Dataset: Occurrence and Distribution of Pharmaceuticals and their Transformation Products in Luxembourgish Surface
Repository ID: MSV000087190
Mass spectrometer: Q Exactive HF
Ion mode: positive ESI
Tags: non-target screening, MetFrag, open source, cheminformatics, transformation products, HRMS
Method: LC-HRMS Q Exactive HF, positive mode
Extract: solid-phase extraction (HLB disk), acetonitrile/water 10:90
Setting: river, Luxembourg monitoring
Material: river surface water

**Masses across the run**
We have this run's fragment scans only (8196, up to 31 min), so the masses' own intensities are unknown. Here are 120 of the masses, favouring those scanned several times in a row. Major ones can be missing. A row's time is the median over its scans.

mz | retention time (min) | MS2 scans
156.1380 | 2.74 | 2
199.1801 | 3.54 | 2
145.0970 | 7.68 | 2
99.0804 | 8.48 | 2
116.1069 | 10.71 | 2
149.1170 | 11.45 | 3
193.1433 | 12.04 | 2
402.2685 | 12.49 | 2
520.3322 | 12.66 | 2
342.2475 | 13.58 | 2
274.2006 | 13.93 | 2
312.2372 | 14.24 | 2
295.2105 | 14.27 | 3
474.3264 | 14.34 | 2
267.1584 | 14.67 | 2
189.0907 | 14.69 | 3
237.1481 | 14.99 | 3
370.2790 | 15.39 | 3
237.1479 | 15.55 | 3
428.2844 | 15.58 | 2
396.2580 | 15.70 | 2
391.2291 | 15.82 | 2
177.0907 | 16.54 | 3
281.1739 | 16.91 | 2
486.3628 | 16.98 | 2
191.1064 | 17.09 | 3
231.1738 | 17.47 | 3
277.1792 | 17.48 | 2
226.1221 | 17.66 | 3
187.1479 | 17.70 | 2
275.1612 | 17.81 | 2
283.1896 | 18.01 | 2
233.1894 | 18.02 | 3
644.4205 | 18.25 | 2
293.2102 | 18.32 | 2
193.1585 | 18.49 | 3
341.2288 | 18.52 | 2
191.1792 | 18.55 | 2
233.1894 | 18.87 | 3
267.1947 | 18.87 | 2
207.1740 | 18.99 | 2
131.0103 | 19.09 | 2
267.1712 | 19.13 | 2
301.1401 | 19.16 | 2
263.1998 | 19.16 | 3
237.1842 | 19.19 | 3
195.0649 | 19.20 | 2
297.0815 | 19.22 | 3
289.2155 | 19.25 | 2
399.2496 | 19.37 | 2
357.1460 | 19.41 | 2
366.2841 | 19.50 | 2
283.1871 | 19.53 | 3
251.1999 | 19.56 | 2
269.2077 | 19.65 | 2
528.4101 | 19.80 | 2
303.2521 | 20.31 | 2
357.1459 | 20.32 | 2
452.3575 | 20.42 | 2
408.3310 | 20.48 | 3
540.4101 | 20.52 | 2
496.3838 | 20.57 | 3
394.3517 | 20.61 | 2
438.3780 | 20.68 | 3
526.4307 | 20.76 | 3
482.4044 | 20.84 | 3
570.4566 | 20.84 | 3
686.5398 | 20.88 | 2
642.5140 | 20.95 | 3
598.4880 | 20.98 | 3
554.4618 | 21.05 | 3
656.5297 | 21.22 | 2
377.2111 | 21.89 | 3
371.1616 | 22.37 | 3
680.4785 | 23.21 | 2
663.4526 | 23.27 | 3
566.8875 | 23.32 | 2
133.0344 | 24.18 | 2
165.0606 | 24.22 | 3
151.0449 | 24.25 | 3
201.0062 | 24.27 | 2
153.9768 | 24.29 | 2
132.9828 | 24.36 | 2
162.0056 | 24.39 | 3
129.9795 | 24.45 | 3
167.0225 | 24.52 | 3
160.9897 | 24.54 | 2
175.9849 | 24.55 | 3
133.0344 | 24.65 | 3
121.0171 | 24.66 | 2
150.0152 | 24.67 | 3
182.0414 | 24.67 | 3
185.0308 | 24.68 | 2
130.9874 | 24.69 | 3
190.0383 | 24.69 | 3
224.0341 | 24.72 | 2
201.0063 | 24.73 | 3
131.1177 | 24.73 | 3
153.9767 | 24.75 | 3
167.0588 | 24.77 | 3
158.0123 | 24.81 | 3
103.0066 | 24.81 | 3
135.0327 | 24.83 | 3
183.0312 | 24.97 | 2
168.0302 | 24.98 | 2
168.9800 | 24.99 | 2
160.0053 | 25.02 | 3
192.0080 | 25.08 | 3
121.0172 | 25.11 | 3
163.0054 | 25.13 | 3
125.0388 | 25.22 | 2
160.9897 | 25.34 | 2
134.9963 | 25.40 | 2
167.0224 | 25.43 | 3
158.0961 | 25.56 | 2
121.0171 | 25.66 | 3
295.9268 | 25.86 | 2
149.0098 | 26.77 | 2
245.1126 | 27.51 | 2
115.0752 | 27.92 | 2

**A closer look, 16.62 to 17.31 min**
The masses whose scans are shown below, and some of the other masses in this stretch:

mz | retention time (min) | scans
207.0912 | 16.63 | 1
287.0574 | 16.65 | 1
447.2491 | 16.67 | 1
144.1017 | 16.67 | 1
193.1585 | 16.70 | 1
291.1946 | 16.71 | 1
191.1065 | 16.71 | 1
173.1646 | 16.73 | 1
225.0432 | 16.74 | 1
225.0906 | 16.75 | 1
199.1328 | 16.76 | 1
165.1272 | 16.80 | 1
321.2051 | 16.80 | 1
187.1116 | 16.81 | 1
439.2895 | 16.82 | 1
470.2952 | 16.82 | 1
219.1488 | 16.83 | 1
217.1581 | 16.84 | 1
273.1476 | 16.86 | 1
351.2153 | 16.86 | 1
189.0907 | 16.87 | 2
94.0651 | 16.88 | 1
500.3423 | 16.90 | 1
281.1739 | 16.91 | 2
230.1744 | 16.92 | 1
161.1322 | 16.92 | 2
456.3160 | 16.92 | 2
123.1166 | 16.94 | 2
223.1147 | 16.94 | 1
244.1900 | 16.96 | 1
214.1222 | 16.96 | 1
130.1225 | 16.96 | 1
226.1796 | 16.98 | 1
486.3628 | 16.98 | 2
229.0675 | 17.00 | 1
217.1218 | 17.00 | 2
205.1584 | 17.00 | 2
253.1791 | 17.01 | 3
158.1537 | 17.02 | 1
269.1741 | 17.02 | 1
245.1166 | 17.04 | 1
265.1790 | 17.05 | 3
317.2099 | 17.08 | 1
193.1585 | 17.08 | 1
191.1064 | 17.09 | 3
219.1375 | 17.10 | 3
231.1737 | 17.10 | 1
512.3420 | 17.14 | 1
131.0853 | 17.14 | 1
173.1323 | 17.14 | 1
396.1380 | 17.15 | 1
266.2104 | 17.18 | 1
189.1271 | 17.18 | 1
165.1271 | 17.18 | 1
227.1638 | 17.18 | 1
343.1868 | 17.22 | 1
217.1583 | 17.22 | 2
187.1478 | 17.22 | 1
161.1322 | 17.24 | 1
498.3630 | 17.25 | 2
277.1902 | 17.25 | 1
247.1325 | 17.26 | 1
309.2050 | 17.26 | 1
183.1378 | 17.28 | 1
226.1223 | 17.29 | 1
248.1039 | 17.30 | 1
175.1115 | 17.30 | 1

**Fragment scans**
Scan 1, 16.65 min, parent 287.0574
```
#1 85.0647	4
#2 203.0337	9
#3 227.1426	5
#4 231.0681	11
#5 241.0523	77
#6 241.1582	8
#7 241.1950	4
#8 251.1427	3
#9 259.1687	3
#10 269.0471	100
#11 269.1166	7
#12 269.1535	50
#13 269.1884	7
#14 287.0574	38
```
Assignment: Composition C15H12ClN2O2+; not identified further.

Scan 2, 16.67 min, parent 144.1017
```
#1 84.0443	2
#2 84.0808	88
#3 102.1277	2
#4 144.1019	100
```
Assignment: Composition C7H14NO2+; not identified further.

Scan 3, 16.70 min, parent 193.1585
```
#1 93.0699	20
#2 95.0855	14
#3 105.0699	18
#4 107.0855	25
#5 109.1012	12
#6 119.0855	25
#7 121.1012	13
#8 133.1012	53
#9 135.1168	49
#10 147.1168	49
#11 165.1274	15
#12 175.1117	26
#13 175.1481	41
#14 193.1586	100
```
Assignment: Fragments: 147.1168 C11H15+, 135.1168 C10H15+, 133.1012 C10H13+. Composition C13H21O+; not identified further.
Ranked candidates: Ionone, CC(=O)C=CC1C(C)=CCCC1(C)C as [M+H]+: 0.16; C=C1CCC(O)C(C)(C)C1CCC(C)=O as [M+H-H2O]+: 0.07; 11-hydroxy-6,10-dimethylundeca-5,9-dien-2-one, CC(=O)CCC=C(C)CCC=C(C)CO as [M+H-H2O]+: 0.04; 9-hydroxy-6,10-dimethylundeca-5,10-dien-2-one, C=C(C)C(O)CCC(C)=CCCC(C)=O as [M+H-H2O]+: 0.03; other: 0.70

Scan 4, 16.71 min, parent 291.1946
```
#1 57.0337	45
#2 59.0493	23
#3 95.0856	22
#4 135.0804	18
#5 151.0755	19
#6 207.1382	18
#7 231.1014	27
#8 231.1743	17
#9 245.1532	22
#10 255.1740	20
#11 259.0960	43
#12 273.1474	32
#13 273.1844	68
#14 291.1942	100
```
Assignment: Fragments: 273.1844 C18H25O2+, 255.1740 C18H23O+, 245.1532 C16H21O2+, 95.0856 C7H11+, 59.0493 C3H7O+, 57.0337 C3H5O+. Composition C18H27O3+; not identified further.

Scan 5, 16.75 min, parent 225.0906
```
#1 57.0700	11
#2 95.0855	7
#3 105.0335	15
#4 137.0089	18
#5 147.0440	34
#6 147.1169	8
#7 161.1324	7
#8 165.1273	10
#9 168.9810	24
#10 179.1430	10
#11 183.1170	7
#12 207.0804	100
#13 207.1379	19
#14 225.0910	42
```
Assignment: Likely formula C15H12O2 ([M+H]+, ion C15H13O2+).

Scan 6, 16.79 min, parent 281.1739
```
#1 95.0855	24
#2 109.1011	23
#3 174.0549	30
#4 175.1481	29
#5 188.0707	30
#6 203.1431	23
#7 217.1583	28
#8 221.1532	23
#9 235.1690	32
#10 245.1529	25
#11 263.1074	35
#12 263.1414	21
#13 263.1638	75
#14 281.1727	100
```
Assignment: Composition C16H25O4+; not identified further.

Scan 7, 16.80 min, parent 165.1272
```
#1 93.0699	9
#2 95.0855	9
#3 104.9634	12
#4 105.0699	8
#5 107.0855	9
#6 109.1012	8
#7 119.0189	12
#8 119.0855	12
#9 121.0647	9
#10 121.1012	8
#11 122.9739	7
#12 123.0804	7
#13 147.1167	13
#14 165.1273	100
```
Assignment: Composition C11H17O+; not identified further.

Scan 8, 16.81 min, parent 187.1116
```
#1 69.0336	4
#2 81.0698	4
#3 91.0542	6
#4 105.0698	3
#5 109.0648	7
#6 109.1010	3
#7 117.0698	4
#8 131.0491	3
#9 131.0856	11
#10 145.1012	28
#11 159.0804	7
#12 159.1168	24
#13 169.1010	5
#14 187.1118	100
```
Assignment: Composition C13H15O+; not identified further.

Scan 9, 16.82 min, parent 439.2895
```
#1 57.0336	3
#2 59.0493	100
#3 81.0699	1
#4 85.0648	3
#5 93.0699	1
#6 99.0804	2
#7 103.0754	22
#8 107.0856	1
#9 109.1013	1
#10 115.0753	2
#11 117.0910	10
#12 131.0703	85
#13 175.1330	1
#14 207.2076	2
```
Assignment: Likely formula C21H42O9 ([M+H]+, ion C21H43O9+). Class: Organooxygen compounds.
Ranked candidates for C21H42O9 [M+H]+: CC(O)COC(C)COC(C)COC(C)COC(C)COC(C)COC(C)C(=O)O (in silico): 0.17; CC(O)COC(C)COC(C)COC(C)COC(C)COC(C)COCCC(=O)O: 0.08; other: 0.75

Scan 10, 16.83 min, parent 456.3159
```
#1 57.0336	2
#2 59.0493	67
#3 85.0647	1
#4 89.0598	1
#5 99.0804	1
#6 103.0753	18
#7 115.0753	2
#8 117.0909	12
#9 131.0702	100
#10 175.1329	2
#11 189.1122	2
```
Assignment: Fragments: 131.0702 C6H11O3+, 117.0909 C6H13O2+, 103.0753 C5H11O2+, 59.0493 C3H7O+. Likely formula C21H42O9 ([M+NH4]+, ion C21H46NO9+). Class: Organooxygen compounds.
Ranked candidates for C21H42O9 [M+NH4]+: CC(O)COC(C)COC(C)COC(C)COC(C)COC(C)COC(C)C(=O)O (in silico): 0.15; CC(O)COC(C)COC(C)COC(C)COC(C)COC(C)COCCC(=O)O: 0.05; other: 0.80

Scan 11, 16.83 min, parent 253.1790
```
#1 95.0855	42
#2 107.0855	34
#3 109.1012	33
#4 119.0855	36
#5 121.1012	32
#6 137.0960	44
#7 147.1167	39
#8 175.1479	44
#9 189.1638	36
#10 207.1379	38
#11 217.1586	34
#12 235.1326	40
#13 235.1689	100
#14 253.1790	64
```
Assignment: Likely formula C15H24O3 ([M+H]+, ion C15H25O3+).
Ranked candidates for C15H24O3 [M+H]+: 9-(3,5-dimethylfuran-2-yl)-nonanoic acid, Cc1cc(C)c(CCCCCCCCC(=O)O)o1: 0.08; 3-Methyl-5-propyl-2-furanheptanoic acid, CCCc1cc(C)c(CCCCCCC(=O)O)o1: 0.04; other: 0.88

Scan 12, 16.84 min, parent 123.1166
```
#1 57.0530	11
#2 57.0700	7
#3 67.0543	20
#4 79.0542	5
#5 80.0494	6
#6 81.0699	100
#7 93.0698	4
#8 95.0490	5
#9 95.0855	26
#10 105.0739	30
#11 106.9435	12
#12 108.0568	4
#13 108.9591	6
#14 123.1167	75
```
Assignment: Composition C9H15+; not identified further.

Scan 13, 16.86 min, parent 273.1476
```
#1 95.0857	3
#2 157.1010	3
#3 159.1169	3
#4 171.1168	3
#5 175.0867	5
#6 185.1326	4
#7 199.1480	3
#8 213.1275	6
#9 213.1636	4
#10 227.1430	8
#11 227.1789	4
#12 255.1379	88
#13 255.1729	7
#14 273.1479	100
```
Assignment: Fragments: 255.1379 C17H19O2+, 227.1430 C16H19O+, 213.1275 C15H17O+, 185.1326 C14H17+. Composition C17H21O3+; not identified further.

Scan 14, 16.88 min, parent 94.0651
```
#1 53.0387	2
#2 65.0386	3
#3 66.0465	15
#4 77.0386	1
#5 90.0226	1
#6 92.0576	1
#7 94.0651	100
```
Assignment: Assigned ions: 77.0386 C6H5+, 65.0386 C5H5+, 53.0387 C4H5+. Composition C6H8N+; not identified further. Class: Benzene and substituted derivatives.

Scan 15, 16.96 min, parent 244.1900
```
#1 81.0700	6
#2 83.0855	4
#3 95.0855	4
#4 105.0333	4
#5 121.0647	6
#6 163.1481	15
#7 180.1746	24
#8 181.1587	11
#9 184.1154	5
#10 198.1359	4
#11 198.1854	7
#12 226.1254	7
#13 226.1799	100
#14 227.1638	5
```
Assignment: Likely formula C13H25NO3 ([M+H]+, ion C13H26NO3+). Class: Fatty Acyls.
Ranked candidates for C13H25NO3 [M+H]+: 13-amino-13-oxotridecanoic acid, NC(=O)CCCCCCCCCCCC(=O)O (in silico): 0.21; other: 0.79

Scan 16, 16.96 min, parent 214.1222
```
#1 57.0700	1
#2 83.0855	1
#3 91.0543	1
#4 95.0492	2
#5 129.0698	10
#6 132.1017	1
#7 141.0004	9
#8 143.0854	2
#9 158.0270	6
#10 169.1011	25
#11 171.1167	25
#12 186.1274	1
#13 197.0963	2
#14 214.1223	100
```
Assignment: Composition C14H16NO+; not identified further.

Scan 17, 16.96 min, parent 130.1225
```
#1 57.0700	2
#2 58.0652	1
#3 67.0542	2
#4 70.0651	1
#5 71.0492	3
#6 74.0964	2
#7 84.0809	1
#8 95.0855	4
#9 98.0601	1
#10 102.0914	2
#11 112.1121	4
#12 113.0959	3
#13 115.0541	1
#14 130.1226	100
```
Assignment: Composition C7H16NO+; not identified further. May be an in-source fragment.

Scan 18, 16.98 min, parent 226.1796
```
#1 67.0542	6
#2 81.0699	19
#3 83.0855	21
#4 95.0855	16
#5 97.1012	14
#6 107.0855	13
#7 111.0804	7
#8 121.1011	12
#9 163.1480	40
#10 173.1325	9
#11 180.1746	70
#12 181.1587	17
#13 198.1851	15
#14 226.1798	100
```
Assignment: Elutes with scan 15, and the two masses fit one molecule, C13H25NO3, as [M+H]+ there and [M+H-H2O]+ here. So this ion is probably C13H24NO2+.

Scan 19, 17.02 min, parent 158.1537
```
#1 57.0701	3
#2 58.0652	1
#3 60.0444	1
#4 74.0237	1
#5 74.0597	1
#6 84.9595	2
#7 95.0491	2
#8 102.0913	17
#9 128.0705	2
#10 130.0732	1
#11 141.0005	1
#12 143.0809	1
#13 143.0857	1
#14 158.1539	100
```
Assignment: Likely formula C9H19NO ([M+H]+, ion C9H20NO+).

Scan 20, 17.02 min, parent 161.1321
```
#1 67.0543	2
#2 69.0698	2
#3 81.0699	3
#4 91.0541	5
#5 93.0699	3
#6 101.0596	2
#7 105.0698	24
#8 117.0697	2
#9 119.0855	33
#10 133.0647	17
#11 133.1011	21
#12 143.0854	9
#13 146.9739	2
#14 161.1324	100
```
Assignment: Composition C12H17+; not identified further.
Ranked candidates for C12H18O [M+H-H2O]+: 1-ethenyl-2-methyl-5-prop-1-en-2-ylcyclohex-2-en-1-ol, C=CC1(O)CC(C(=C)C)CC=C1C: 0.06; 3-(6,6-dimethyl-2-bicyclo[3.1.1]hept-2-enyl)prop-2-en-1-ol, CC1(C)C2CC=C(C=CCO)C1C2: 0.04; other: 0.90

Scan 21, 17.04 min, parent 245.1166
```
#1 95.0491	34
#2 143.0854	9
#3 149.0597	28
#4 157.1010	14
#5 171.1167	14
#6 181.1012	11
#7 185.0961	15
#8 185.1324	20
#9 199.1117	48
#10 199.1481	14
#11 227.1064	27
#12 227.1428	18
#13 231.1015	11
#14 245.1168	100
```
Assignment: Fragment formulas: 199.1117 C14H15O+, 95.0491 C6H7O+. Composition C15H17O3+; not identified further.

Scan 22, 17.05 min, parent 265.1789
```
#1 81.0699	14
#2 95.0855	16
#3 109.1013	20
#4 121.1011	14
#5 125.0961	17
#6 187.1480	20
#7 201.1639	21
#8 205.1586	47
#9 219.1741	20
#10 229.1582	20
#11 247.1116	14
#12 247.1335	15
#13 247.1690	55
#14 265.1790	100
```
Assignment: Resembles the [M+H]+ spectrum of Damsin (C=C1C(=O)OC2C1CCC(C)C1CCC(=O)C12C, m/z 249.1485); the precursor differs by +CH4. Likely C16H24O3, observed as [M+H]+. Treat the relationship as a lead only.

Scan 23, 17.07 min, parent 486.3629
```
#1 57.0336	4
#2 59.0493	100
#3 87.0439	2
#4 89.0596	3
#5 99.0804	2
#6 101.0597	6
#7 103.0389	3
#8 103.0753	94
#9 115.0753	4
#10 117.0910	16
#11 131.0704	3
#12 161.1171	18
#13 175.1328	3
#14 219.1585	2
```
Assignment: Fragment formulas: 103.0753 C5H11O2+, 59.0493 C3H7O+. Likely formula C23H48O9 ([M+NH4]+, ion C23H52NO9+). Class: Organooxygen compounds.
Ranked candidates for C23H48O9 [M+NH4]+: CC(O)COC(C)COC(C)COC(C)COC(C)COC(C)COC(C)COCCO (in silico): 0.09; CC(CO)OCC(C)OCC(C)OCC(C)OCC(C)OCC(C)OCC(C)OCCO (in silico): 0.03; other: 0.88

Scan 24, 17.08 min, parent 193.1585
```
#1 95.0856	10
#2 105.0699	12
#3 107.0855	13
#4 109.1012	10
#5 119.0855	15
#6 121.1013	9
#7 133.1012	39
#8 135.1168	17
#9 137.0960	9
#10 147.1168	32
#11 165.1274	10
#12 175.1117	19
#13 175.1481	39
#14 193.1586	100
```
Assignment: Fragment formulas: 175.1481 C13H19+, 147.1168 C11H15+, 135.1168 C10H15+, 133.1012 C10H13+, 119.0855 C9H11+, 107.0855 C8H11+. Composition C13H21O+; not identified further.

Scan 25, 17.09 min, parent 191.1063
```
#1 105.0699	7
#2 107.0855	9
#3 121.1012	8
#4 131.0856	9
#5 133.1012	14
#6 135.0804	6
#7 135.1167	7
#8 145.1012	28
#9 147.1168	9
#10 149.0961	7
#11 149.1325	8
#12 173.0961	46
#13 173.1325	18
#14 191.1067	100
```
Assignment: Composition C12H15O2+; not identified further.

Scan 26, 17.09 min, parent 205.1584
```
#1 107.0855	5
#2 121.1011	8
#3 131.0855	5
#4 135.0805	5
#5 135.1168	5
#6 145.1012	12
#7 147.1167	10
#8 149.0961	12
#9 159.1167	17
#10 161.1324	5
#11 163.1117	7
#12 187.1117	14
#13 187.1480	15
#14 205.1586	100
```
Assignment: Composition C14H21O+; not identified further.

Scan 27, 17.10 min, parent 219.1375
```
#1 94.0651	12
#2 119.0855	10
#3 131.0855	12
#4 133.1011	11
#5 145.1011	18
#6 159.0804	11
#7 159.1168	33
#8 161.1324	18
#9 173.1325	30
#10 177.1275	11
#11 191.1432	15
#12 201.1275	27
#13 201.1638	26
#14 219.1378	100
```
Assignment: Composition C14H19O2+; not identified further.

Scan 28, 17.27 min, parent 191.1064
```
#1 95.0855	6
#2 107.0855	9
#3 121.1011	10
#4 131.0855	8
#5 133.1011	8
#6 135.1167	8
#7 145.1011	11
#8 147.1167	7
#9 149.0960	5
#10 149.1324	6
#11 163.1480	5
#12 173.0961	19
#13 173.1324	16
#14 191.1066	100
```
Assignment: Likely formula C12H14O2 ([M+H]+, ion C12H15O2+).
Ranked candidates for C12H14O2 [M+H]+: Ligustilide, CCCC=C1OC(=O)C2=C1CCC=C2: 0.36; other: 0.64

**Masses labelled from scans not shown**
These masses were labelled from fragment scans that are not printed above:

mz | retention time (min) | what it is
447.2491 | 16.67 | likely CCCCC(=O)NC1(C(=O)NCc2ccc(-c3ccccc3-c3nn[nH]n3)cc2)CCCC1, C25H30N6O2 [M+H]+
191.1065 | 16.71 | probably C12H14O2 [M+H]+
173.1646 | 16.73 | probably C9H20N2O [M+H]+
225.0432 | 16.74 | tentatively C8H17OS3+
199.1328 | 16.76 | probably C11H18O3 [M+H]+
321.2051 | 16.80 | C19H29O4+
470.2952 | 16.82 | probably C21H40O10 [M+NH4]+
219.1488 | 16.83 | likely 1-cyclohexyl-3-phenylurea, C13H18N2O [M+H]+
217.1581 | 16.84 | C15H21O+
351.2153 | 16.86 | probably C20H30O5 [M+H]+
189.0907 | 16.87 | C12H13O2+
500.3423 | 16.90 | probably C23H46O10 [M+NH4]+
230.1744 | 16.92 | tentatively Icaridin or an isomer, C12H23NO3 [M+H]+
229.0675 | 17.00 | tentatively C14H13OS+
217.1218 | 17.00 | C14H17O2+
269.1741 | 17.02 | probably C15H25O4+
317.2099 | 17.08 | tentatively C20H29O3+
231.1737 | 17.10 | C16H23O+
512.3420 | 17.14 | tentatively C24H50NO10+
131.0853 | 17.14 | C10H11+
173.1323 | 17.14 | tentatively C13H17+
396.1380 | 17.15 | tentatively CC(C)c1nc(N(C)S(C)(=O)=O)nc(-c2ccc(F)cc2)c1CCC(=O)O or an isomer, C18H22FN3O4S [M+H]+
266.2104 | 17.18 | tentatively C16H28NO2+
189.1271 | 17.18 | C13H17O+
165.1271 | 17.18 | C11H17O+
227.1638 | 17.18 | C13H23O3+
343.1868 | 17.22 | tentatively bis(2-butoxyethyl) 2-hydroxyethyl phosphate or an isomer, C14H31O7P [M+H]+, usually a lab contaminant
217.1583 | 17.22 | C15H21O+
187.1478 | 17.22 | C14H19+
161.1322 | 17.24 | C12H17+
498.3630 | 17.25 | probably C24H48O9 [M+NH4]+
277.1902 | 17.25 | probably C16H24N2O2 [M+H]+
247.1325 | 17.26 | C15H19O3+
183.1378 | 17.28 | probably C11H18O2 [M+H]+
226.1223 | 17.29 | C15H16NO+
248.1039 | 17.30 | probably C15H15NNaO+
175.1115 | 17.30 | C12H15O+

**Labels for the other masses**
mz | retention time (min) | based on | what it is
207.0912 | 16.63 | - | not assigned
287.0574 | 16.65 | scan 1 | C15H12ClN2O2+
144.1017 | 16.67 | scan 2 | C7H14NO2+
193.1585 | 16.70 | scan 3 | C13H21O+
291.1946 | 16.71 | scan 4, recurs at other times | C18H27O3+ (perhaps background, or a peak's tail)
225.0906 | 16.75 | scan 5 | probably C15H12O2 [M+H]+
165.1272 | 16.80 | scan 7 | C11H17O+
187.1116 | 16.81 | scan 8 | C13H15O+
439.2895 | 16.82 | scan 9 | probably C21H42O9 [M+H]+
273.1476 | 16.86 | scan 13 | C17H21O3+
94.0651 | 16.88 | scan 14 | C6H8N+
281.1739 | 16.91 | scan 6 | C16H25O4+
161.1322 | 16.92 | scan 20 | C12H17+
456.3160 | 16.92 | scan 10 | probably C21H42O9 [M+NH4]+
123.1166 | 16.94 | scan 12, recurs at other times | C9H15+ (perhaps background, or a peak's tail)
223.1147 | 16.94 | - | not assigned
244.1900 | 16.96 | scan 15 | probably C13H25NO3 [M+H]+
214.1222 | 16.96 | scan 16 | C14H16NO+
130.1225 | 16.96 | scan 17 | C7H16NO+
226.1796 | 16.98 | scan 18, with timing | probably [M+H-H2O]+ of the molecule that gives 244.1900 (C13H25NO3)
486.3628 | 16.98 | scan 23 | probably C23H48O9 [M+NH4]+
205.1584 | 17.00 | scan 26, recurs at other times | C14H21O+ (perhaps background, or a peak's tail)
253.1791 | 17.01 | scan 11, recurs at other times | probably C15H24O3 [M+H]+ (perhaps background, or a peak's tail)
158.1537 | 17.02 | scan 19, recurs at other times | probably C9H19NO [M+H]+ (perhaps background, or a peak's tail)
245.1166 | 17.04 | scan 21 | C15H17O3+
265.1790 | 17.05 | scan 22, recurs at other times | probably C16H24O3 [M+H]+ (perhaps background, or a peak's tail)
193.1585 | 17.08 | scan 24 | C13H21O+
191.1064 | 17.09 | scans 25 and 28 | probably C12H14O2 [M+H]+
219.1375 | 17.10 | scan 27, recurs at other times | C14H19O2+ (perhaps background, or a peak's tail)
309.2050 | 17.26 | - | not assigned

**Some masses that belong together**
- At 16.96 min, 2 masses probably come from one molecule, C13H25NO3: 244.1900 [M+H]+ and 226.1796 [M+H-H2O]+.